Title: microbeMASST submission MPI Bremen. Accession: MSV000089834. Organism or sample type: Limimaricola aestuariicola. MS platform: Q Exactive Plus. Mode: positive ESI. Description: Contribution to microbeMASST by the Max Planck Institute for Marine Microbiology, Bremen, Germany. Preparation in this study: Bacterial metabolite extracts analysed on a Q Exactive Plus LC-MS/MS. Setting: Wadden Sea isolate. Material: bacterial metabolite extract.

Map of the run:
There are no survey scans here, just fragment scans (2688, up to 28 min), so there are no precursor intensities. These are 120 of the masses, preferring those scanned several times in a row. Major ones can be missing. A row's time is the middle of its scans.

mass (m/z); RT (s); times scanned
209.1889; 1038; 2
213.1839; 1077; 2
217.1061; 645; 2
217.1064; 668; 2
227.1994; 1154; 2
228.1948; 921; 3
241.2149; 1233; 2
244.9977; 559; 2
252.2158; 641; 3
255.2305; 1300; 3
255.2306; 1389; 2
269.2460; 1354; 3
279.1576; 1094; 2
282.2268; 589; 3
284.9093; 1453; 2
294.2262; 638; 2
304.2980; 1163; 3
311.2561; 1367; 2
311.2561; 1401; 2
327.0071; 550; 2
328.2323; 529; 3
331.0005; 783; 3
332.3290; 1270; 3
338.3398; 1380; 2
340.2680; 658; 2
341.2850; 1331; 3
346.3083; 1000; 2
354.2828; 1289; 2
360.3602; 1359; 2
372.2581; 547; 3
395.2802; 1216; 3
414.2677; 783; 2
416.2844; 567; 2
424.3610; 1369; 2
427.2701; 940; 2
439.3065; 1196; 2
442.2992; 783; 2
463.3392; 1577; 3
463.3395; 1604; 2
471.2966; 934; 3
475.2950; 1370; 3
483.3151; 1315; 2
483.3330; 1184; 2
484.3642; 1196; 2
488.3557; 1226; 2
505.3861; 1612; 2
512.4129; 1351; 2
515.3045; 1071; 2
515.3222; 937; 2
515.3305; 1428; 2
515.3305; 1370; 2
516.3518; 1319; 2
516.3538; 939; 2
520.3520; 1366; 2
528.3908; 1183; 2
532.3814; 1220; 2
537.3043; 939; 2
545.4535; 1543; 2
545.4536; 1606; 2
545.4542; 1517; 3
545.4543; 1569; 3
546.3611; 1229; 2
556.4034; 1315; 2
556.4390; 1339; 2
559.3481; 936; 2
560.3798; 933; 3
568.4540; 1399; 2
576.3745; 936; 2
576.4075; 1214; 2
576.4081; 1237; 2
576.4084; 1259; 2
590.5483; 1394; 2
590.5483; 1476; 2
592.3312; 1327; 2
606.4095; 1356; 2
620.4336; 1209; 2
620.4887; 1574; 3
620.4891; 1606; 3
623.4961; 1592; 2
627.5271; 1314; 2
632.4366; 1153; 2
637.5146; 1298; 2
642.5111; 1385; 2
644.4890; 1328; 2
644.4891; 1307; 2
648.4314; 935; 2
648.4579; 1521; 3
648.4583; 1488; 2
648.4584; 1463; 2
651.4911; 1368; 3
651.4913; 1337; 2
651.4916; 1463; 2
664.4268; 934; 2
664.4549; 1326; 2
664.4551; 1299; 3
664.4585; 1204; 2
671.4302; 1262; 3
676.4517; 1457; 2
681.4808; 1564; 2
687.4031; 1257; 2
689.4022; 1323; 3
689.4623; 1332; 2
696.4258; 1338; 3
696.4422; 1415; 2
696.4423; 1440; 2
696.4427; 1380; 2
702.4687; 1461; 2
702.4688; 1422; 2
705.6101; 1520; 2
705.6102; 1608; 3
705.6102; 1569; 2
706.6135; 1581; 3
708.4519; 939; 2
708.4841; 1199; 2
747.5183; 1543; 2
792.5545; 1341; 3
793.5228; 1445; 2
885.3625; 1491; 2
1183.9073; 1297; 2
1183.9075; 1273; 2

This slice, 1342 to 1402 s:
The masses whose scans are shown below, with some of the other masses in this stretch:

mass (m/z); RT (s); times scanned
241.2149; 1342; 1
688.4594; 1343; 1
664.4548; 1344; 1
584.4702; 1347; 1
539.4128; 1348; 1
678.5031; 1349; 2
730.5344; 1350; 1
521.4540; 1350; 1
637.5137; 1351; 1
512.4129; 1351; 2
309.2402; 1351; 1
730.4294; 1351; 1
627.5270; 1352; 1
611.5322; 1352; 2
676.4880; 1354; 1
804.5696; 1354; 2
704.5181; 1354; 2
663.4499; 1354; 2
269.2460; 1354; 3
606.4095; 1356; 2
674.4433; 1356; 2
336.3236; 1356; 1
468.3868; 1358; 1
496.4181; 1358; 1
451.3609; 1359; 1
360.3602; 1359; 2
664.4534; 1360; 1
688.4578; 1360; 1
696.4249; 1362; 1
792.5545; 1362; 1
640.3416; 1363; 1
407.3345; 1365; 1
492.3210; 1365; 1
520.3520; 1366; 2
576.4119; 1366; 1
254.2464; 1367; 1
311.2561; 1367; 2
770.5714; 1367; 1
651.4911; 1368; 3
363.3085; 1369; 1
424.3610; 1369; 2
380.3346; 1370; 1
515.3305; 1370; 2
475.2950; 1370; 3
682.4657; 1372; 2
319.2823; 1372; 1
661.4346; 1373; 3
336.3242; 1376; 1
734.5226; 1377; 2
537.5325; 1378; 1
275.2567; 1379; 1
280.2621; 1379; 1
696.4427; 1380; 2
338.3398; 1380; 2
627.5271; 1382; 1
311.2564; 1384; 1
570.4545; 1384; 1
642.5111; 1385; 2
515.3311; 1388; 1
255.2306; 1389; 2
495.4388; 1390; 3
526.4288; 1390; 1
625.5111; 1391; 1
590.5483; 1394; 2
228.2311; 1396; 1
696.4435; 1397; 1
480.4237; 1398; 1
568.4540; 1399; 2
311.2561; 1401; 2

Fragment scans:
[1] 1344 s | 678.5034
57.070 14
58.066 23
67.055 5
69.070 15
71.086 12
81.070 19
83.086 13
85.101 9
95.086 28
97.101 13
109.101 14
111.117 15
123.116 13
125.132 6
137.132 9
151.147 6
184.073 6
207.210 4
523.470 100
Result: C36H73NO8P+; most likely C36H72NO8P as [M+H]+. No structure assigned. (p = 1.00).
Possible structures for C36H72NO8P [M+H]+ (probability): CCCCCCCCCCCCCCC(=O)OCC(COP(=O)(O)OCCNC)OC(=O)CCCCCCCCCCCCCC, p=0.18; CCCCCCCCCCCCCCC(=O)OCC(COP(=O)(O)OCCCN)OC(=O)CCCCCCCCCCCCCC, p=0.11; CCCCCCCCCCCCCCCC(=O)OC(COC(=O)CCCCCCCCCCCCC)COP(=O)(O)OCCCN, p=0.03; none of these, p=0.68
Assigned peaks: 57.070 = C4H9+; 58.066 = C3H8N+; 67.055 = C5H7+; 69.070 = C5H9+; 71.086 = C5H11+; 81.070 = C6H9+; 83.086 = C6H11+; 85.101 = C6H13+; 95.086 = C7H11+; 97.101 = C7H13+; 109.101 = C8H13+; 111.117 = C8H15+; 123.116 = C9H15+; 125.132 = C9H17+; 137.132 = C10H17+; 151.147 = C11H19+; 184.073 = C5H15NO4P+; 207.210 = C15H27+; 523.470 = C33H63O4+

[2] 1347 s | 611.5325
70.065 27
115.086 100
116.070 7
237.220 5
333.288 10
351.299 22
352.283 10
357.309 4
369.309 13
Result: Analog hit: a known compound | CCCCCCCCCCCCCCC(=O)OC(CCCCCCC)CCCCCCC(=O)NC(CCCN)C(=O)O | [M+H]+ | delta +14.0157 | +CH2. (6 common, 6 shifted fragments) So [M+H]+ of C36H70N2O5. Suggests one more CH2 (methylated form or homolog). The formula is firmer than the structure.
Assigned peaks: 70.065 = C4H8N+; 115.086 = C5H11N2O+; 116.070 = C5H10NO2+; 237.220 = C16H29O+; 333.288 = C21H37N2O+; 351.299 = C21H39N2O2+; 352.283 = C21H38NO3+; 369.309 = C21H41N2O3+

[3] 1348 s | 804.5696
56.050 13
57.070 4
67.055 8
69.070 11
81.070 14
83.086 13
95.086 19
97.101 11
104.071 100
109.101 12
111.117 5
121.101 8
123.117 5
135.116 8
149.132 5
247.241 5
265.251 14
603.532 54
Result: C43H83NO10P+; most likely C43H82NO10P as [M+H]+. No structure assigned. (p = 0.93). Likely class: Glycerophospholipids.
Assigned peaks: 56.050 = C3H6N+; 57.070 = C4H9+; 67.055 = C5H7+; 69.070 = C5H9+; 81.070 = C6H9+; 83.086 = C6H11+; 95.086 = C7H11+; 97.101 = C7H13+; 104.071 = C4H10NO2+; 109.101 = C8H13+; 111.117 = C8H15+; 121.101 = C9H13+; 123.117 = C9H15+; 135.116 = C10H15+; 149.132 = C11H17+; 247.241 = C18H31+; 265.251 = C18H33O+; 603.532 = C39H71O4+

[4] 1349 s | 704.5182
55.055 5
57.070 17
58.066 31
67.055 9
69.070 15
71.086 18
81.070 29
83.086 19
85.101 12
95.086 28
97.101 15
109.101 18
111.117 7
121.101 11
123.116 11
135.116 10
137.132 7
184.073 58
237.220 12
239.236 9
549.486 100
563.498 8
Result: The ion is C38H75NO8P+. (p = 1.00).
Assigned peaks: 55.055 = C4H7+; 57.070 = C4H9+; 58.066 = C3H8N+; 67.055 = C5H7+; 69.070 = C5H9+; 71.086 = C5H11+; 81.070 = C6H9+; 83.086 = C6H11+; 85.101 = C6H13+; 95.086 = C7H11+; 97.101 = C7H13+; 109.101 = C8H13+; 111.117 = C8H15+; 121.101 = C9H13+; 123.116 = C9H15+; 135.116 = C10H15+; 137.132 = C10H17+; 184.073 = C5H15NO4P+; 239.236 = C16H31O+; 549.486 = C35H65O4+

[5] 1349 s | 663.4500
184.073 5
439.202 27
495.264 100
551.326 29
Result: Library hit: Tris(2,4-di-tert-butylphenyl)phosphate; C42H63O4P; [M+H]+; CC(C)(C)c1cc(C(C)(C)C)ccc1OP(=O)(Oc1ccc(C(C)(C)C)cc1C(C)(C)C)Oc1ccc(C(C)(C)C)cc1C(C)(C)C. (Organic acids and derivatives > Organic phosphoric acids and derivatives).
Assigned peaks: 439.202 = C26H32O4P+; 495.264 = C30H40O4P+; 551.326 = C34H48O4P+

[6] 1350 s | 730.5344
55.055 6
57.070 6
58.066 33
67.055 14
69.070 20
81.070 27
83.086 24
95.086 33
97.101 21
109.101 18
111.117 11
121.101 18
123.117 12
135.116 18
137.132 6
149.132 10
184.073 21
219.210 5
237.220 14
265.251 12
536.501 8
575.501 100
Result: C40H77NO8P+; most likely C40H76NO8P as [M+H]+. No structure assigned. (p = 0.99). Likely class: Glycerophospholipids.
Possible structures for C40H76NO8P [M+H]+ (probability): PE-NMe(18:1(11Z)/16:1(9Z)), CCCCCCC=CCCCCCCCCCC(=O)OCC(COP(=O)(O)OCCNC)OC(=O)CCCCCCCC=CCCCCCC, p=0.17; PE-NMe(16:1(9Z)/18:1(9Z)), CCCCCCC=CCCCCCCCC(=O)OCC(COP(=O)(O)OCCNC)OC(=O)CCCCCCCC=CCCCCCCCC, p=0.15; none of these, p=0.68
Assigned peaks: 55.055 = C4H7+; 57.070 = C4H9+; 58.066 = C3H8N+; 67.055 = C5H7+; 69.070 = C5H9+; 81.070 = C6H9+; 83.086 = C6H11+; 95.086 = C7H11+; 97.101 = C7H13+; 109.101 = C8H13+; 111.117 = C8H15+; 121.101 = C9H13+; 123.117 = C9H15+; 135.116 = C10H15+; 137.132 = C10H17+; 149.132 = C11H17+; 184.073 = C5H15NO4P+; 219.210 = C16H27+; 237.220 = C16H29O+; 265.251 = C18H33O+; 536.501 = C34H66NO3+; 575.501 = C37H67O4+

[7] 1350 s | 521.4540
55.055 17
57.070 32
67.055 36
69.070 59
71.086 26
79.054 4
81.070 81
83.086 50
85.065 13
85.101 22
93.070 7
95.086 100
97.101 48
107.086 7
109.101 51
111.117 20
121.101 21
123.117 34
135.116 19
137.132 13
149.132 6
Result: The ion is C33H61O4+. (p = 0.99). Likely class: Glycerolipids.
Assigned peaks: 55.055 = C4H7+; 57.070 = C4H9+; 67.055 = C5H7+; 69.070 = C5H9+; 71.086 = C5H11+; 79.054 = C6H7+; 81.070 = C6H9+; 83.086 = C6H11+; 85.065 = C5H9O+; 85.101 = C6H13+; 93.070 = C7H9+; 95.086 = C7H11+; 97.101 = C7H13+; 107.086 = C8H11+; 109.101 = C8H13+; 111.117 = C8H15+; 121.101 = C9H13+; 123.117 = C9H15+; 135.116 = C10H15+; 137.132 = C10H17+; 149.132 = C11H17+

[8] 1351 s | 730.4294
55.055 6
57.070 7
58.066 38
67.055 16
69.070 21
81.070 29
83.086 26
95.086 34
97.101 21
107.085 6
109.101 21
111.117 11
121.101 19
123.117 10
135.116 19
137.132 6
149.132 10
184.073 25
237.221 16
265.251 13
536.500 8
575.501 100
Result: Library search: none. Formula: undetermined. Small ions: 149.132 C11H17+, 137.132 C10H17+, 135.116 C10H15+, 123.117 C9H15+, 121.101 C9H13+, 111.117 C8H15+, 109.101 C8H13+, 107.085 C8H11+, 97.101 C7H13+, 95.086 C7H11+, 83.086 C6H11+, 81.070 C6H9+, 69.070 C5H9+, 67.055 C5H7+, 58.066 C3H8N+, 57.070 C4H9+, 55.055 C4H7+.

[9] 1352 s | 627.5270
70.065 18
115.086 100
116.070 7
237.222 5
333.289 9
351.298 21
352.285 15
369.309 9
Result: C36H71N2O6+; most likely C36H70N2O6 as [M+H]+. No structure assigned. (p = 0.92). Likely class: Carboxylic acids and derivatives.
Assigned peaks: 70.065 = C4H8N+; 115.086 = C5H11N2O+; 116.070 = C5H10NO2+; 237.222 = C16H29O+; 333.289 = C21H37N2O+; 352.285 = C21H38NO3+; 369.309 = C21H41N2O3+

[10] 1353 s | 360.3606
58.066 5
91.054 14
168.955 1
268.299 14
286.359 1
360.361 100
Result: [M]+ of C25H46N: Cetalkonium, CCCCCCCCCCCCCCCC[N+](C)(C)Cc1ccccc1, or an isomer much like it. (p = 0.97). Likely class: Benzene and substituted derivatives.
Assigned peaks: 58.066 = C3H8N+; 91.054 = C7H7+; 268.299 = C18H38N+; 360.361 = C25H46N+ precursor

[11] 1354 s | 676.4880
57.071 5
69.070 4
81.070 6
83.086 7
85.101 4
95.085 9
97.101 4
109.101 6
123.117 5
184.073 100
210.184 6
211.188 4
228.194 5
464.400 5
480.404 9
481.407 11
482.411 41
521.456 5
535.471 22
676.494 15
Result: The ion is C36H71NO8P+. (p = 1.00). Likely class: Glycerophospholipids.
Assigned peaks: 57.071 = C4H9+; 69.070 = C5H9+; 81.070 = C6H9+; 83.086 = C6H11+; 85.101 = C6H13+; 95.085 = C7H11+; 97.101 = C7H13+; 109.101 = C8H13+; 123.117 = C9H15+; 184.073 = C5H15NO4P+; 210.184 = C13H24NO+; 480.404 = C29H54NO4+; 521.456 = C33H61O4+; 535.471 = C34H63O4+; 676.494 = C36H71NO8P+ precursor

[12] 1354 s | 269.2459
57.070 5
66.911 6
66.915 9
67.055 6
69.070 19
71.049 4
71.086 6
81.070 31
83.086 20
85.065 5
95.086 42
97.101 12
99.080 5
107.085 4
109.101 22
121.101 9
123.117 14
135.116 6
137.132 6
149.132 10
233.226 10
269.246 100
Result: The ion is C17H33O2+. (p = 1.00).
Assigned peaks: 57.070 = C4H9+; 67.055 = C5H7+; 69.070 = C5H9+; 71.049 = C4H7O+; 71.086 = C5H11+; 81.070 = C6H9+; 83.086 = C6H11+; 85.065 = C5H9O+; 95.086 = C7H11+; 97.101 = C7H13+; 99.080 = C6H11O+; 107.085 = C8H11+; 109.101 = C8H13+; 121.101 = C9H13+; 123.117 = C9H15+; 135.116 = C10H15+; 137.132 = C10H17+; 233.226 = C17H29+; 269.246 = C17H33O2+ precursor

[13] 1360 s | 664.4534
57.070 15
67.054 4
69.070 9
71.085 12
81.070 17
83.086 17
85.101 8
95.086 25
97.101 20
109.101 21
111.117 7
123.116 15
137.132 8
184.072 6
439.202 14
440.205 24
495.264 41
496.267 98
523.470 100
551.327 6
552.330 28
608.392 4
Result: The ion is C42H64O4P+. What was isolated is the M+1 isotope of that ion.

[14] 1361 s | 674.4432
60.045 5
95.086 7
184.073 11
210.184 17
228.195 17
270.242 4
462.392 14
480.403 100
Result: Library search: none. Candidate ion formulas, none certain: C35H64NO11+, score 0.71. If right, neutral C35H60O11, [M+NH4]+. Under C35H64NO11+: assigned product ions: 480.403 C29H54NO4+, 462.392 C29H52NO3+, 270.242 C16H32NO2+, 228.195 C13H26NO2+, 210.184 C13H24NO+, 95.086 C7H11+.

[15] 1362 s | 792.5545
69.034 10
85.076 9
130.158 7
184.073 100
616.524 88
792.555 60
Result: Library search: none. Formula: undetermined. Precursor loses C6H8O6 to 616.524. Small ions: 130.158 C8H20N+, 85.076 C4H9N2+, 69.034 C4H5O+.

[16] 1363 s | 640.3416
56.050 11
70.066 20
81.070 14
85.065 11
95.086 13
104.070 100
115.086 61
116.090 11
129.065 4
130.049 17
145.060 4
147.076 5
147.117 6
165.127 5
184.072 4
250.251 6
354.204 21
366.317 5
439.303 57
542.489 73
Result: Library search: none. Formula: undetermined. Small ions: 147.117 C11H15+, 130.049 C5H8NO3+, 115.086 C5H11N2O+, 104.070 C4H10NO2+, 95.086 C7H11+, 85.065 C5H9O+, 81.070 C6H9+, 70.066 C4H8N+, 56.050 C3H6N+. Commonly read as 70.066 (proline immonium), though other structures fit.

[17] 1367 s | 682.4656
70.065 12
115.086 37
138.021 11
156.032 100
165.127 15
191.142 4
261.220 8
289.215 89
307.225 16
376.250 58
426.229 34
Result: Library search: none. Formula: undetermined. Small ions: 115.086 C5H11N2O+, 70.065 C4H8N+.

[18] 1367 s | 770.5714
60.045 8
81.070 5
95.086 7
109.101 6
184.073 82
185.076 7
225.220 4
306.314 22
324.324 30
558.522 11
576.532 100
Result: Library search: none. Formula: undetermined. Small ions: 109.101 C8H13+, 95.086 C7H11+, 81.070 C6H9+, 60.045 C2H6NO+.

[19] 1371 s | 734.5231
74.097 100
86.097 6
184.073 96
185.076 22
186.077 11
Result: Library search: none. Formula: undetermined. Small ions: 86.097 C5H12N+, 74.097 C4H12N+.

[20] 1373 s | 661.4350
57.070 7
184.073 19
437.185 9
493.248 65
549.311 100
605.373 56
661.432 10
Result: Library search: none. Candidate ion formulas, none certain: C42H62O4P+, score 0.63. If right, neutral C42H61O4P, [M+H]+. Under C42H62O4P+: fragment formulas: 605.373 C38H54O4P+, 549.311 C34H46O4P+, 493.248 C30H38O4P+, 437.185 C26H30O4P+, 57.070 C4H9+.

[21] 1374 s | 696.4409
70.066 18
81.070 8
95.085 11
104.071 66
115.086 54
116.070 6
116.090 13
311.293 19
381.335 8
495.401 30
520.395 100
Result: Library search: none. Formula: undetermined. Small ions: 116.070 C5H10NO2+, 115.086 C5H11N2O+, 104.071 C4H10NO2+, 95.085 C7H11+, 81.070 C6H9+, 70.066 C4H8N+. Commonly read as 70.066 (proline immonium), though other structures fit.

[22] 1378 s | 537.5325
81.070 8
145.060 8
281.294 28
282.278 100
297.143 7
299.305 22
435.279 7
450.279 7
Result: Tentatively N-[2-(hexadecanoylamino)ethyl]hexadecanamide, CCCCCCCCCCCCCCCC(=O)NCCNC(=O)CCCCCCCCCCCCCCC or a related isomer (C34H68N2O2, [M+H]+). (p = 0.69). Likely class: Fatty Acyls.
Assigned peaks: 81.070 = C6H9+; 281.294 = C18H37N2+; 282.278 = C18H36NO+; 299.305 = C18H39N2O+

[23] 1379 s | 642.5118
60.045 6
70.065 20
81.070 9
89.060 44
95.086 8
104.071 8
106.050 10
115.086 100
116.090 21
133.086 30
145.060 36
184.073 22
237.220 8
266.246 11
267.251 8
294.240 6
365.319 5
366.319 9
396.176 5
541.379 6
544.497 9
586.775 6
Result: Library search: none. Formula: undetermined. Small ions: 133.086 C6H13O3+, 115.086 C5H11N2O+, 106.050 C3H8NO3+, 104.071 C4H10NO2+, 95.086 C7H11+, 89.060 C4H9O2+, 81.070 C6H9+, 70.065 C4H8N+, 60.045 C2H6NO+. Commonly read as 133.086 (polyethylene glycol unit), 89.060 (polyethylene glycol unit), 70.065 (proline immonium), though other structures fit.

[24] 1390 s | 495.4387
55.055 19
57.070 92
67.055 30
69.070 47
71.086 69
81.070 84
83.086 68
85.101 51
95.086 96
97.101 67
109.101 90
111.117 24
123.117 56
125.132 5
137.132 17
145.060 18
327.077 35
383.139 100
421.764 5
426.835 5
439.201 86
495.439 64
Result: Best ion formula, uncertain: C31H59O4+. Possibly formed in the source. (p = 0.88).
Assigned peaks: 55.055 = C4H7+; 57.070 = C4H9+; 67.055 = C5H7+; 69.070 = C5H9+; 71.086 = C5H11+; 81.070 = C6H9+; 83.086 = C6H11+; 85.101 = C6H13+; 95.086 = C7H11+; 97.101 = C7H13+; 109.101 = C8H13+; 111.117 = C8H15+; 123.117 = C9H15+; 125.132 = C9H17+; 137.132 = C10H17+; 495.439 = C31H59O4+ precursor

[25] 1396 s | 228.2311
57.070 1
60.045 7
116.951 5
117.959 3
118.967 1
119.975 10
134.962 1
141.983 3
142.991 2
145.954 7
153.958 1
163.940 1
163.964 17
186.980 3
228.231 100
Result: Likely inorganic or metal-containing ion. (p = 0.80)

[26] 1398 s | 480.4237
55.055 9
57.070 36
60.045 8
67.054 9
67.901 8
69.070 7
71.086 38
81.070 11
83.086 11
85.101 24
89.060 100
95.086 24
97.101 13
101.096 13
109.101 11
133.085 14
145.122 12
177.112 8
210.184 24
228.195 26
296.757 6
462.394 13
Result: Best ion formula, uncertain: C26H58NO6+. A better scan would help confirm this. (p = 0.61).
Assigned peaks: 55.055 = C4H7+; 57.070 = C4H9+; 67.054 = C5H7+; 69.070 = C5H9+; 71.086 = C5H11+; 81.070 = C6H9+; 83.086 = C6H11+; 85.101 = C6H13+; 95.086 = C7H11+; 97.101 = C7H13+; 101.096 = C6H13O+; 109.101 = C8H13+; 145.122 = C8H17O2+; 210.184 = C13H24NO+; 228.195 = C13H26NO2+

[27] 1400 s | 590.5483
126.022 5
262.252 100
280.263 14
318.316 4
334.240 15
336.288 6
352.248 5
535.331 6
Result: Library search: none. Candidate ion formulas, none certain: C38H72NO3+, score 0.76. If right, neutral C38H71NO3, [M+H]+. Under C38H72NO3+: fragments: 336.288 C21H38NO2+, 318.316 C22H40N+, 280.263 C18H34NO+, 262.252 C18H32N+.

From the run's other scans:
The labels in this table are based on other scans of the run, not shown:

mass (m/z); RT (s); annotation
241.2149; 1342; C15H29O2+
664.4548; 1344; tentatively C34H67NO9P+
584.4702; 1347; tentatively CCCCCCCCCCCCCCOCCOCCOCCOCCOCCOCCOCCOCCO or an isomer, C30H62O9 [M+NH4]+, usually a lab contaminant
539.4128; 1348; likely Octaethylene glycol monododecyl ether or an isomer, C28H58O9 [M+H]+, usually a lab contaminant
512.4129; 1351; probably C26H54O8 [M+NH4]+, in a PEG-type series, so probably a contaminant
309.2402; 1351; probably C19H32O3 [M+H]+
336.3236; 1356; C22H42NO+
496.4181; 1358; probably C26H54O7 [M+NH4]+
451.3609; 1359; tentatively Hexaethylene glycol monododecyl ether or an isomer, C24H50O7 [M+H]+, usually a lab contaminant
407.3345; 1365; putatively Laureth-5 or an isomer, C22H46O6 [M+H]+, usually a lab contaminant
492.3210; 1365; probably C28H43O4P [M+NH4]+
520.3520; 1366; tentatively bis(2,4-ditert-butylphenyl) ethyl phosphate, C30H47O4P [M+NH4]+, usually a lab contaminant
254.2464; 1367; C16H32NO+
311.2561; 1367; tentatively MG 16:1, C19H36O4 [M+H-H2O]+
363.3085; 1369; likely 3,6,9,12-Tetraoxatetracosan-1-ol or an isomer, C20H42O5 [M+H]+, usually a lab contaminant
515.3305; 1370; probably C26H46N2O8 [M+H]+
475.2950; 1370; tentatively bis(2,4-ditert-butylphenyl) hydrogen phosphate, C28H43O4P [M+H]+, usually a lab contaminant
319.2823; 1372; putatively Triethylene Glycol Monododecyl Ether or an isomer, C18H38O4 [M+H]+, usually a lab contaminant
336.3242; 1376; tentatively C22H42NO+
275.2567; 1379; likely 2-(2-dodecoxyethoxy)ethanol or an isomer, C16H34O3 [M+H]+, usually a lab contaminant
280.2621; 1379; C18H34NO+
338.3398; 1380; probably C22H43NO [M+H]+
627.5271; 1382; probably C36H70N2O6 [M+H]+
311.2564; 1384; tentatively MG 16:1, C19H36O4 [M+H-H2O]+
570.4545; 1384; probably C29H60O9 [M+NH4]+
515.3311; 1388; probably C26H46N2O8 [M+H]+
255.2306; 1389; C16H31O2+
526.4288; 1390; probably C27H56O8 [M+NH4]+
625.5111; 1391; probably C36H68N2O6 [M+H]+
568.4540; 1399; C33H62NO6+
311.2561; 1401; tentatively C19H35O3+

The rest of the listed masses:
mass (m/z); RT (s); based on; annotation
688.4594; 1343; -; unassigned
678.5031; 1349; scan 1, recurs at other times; probably C36H72NO8P [M+H]+ (perhaps background, or a peak's tail)
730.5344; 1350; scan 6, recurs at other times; probably C40H76NO8P [M+H]+ (perhaps background, or a peak's tail)
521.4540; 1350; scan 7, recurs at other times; C33H61O4+ (perhaps background, or a peak's tail)
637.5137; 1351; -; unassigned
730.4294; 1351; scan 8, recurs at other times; unassigned (perhaps background, or a peak's tail)
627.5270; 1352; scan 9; probably C36H70N2O6 [M+H]+
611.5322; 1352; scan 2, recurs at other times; probably C36H70N2O5 [M+H]+ (perhaps background, or a peak's tail)
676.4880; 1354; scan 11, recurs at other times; C36H71NO8P+ (perhaps background, or a peak's tail)
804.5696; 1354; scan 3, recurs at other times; probably C43H82NO10P [M+H]+ (perhaps background, or a peak's tail)
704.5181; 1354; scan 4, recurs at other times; C38H75NO8P+ (perhaps background, or a peak's tail)
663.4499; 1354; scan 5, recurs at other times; putatively Tris(2,4-di-tert-butylphenyl)phosphate, C42H63O4P [M+H]+, usually a lab contaminant (perhaps background, or a peak's tail)
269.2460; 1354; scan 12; C17H33O2+
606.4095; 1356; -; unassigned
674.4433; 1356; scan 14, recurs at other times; unassigned (perhaps background, or a peak's tail)
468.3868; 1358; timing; probably [M+NH4]+ of the molecule that gives 451.3609 (tentatively Hexaethylene glycol monododecyl ether or an isomer), usually a lab contaminant
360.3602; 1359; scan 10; Cetalkonium or an isomer, C25H46N [M]+, usually a lab contaminant
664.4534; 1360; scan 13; perhaps an isotope peak of C42H64O4P+
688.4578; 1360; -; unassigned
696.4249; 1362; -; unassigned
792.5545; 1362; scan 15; unassigned
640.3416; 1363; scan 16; unassigned
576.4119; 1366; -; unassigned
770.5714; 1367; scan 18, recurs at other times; unassigned (perhaps background, or a peak's tail)
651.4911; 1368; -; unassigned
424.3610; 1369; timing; probably [M+NH4]+ of the molecule that gives 407.3345 (putatively Laureth-5 or an isomer), usually a lab contaminant
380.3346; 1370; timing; probably [M+NH4]+ of the molecule that gives 363.3085 (likely 3,6,9,12-Tetraoxatetracosan-1-ol or an isomer), usually a lab contaminant
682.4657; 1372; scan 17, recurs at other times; unassigned (perhaps background, or a peak's tail)
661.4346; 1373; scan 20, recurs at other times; unassigned (perhaps background, or a peak's tail)
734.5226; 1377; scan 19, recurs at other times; unassigned (perhaps background, or a peak's tail)
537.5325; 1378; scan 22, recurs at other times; tentatively N-[2-(hexadecanoylamino)ethyl]hexadecanamide or an isomer, C34H68N2O2 [M+H]+, usually a lab contaminant (perhaps background, or a peak's tail)
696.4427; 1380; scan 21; unassigned
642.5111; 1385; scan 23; unassigned
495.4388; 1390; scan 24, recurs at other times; tentatively C31H59O4+ (perhaps background, or a peak's tail)
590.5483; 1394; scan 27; unassigned
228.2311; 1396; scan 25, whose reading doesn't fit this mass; unassigned
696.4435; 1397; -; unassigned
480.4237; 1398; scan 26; tentatively C26H58NO6+

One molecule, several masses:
- At 1359 s, 2 masses probably come from one molecule, tentatively Hexaethylene glycol monododecyl ether or an isomer (C24H50O7), usually a lab contaminant: 451.3609 [M+H]+ and 468.3868 [M+NH4]+.
- At 1365 s, 2 masses probably come from one molecule, putatively Laureth-5 or an isomer (C22H46O6), usually a lab contaminant: 407.3345 [M+H]+ and 424.3610 [M+NH4]+.
- At 1369 s, 2 masses probably come from one molecule, likely 3,6,9,12-Tetraoxatetracosan-1-ol or an isomer (C20H42O5), usually a lab contaminant: 363.3085 [M+H]+ and 380.3346 [M+NH4]+.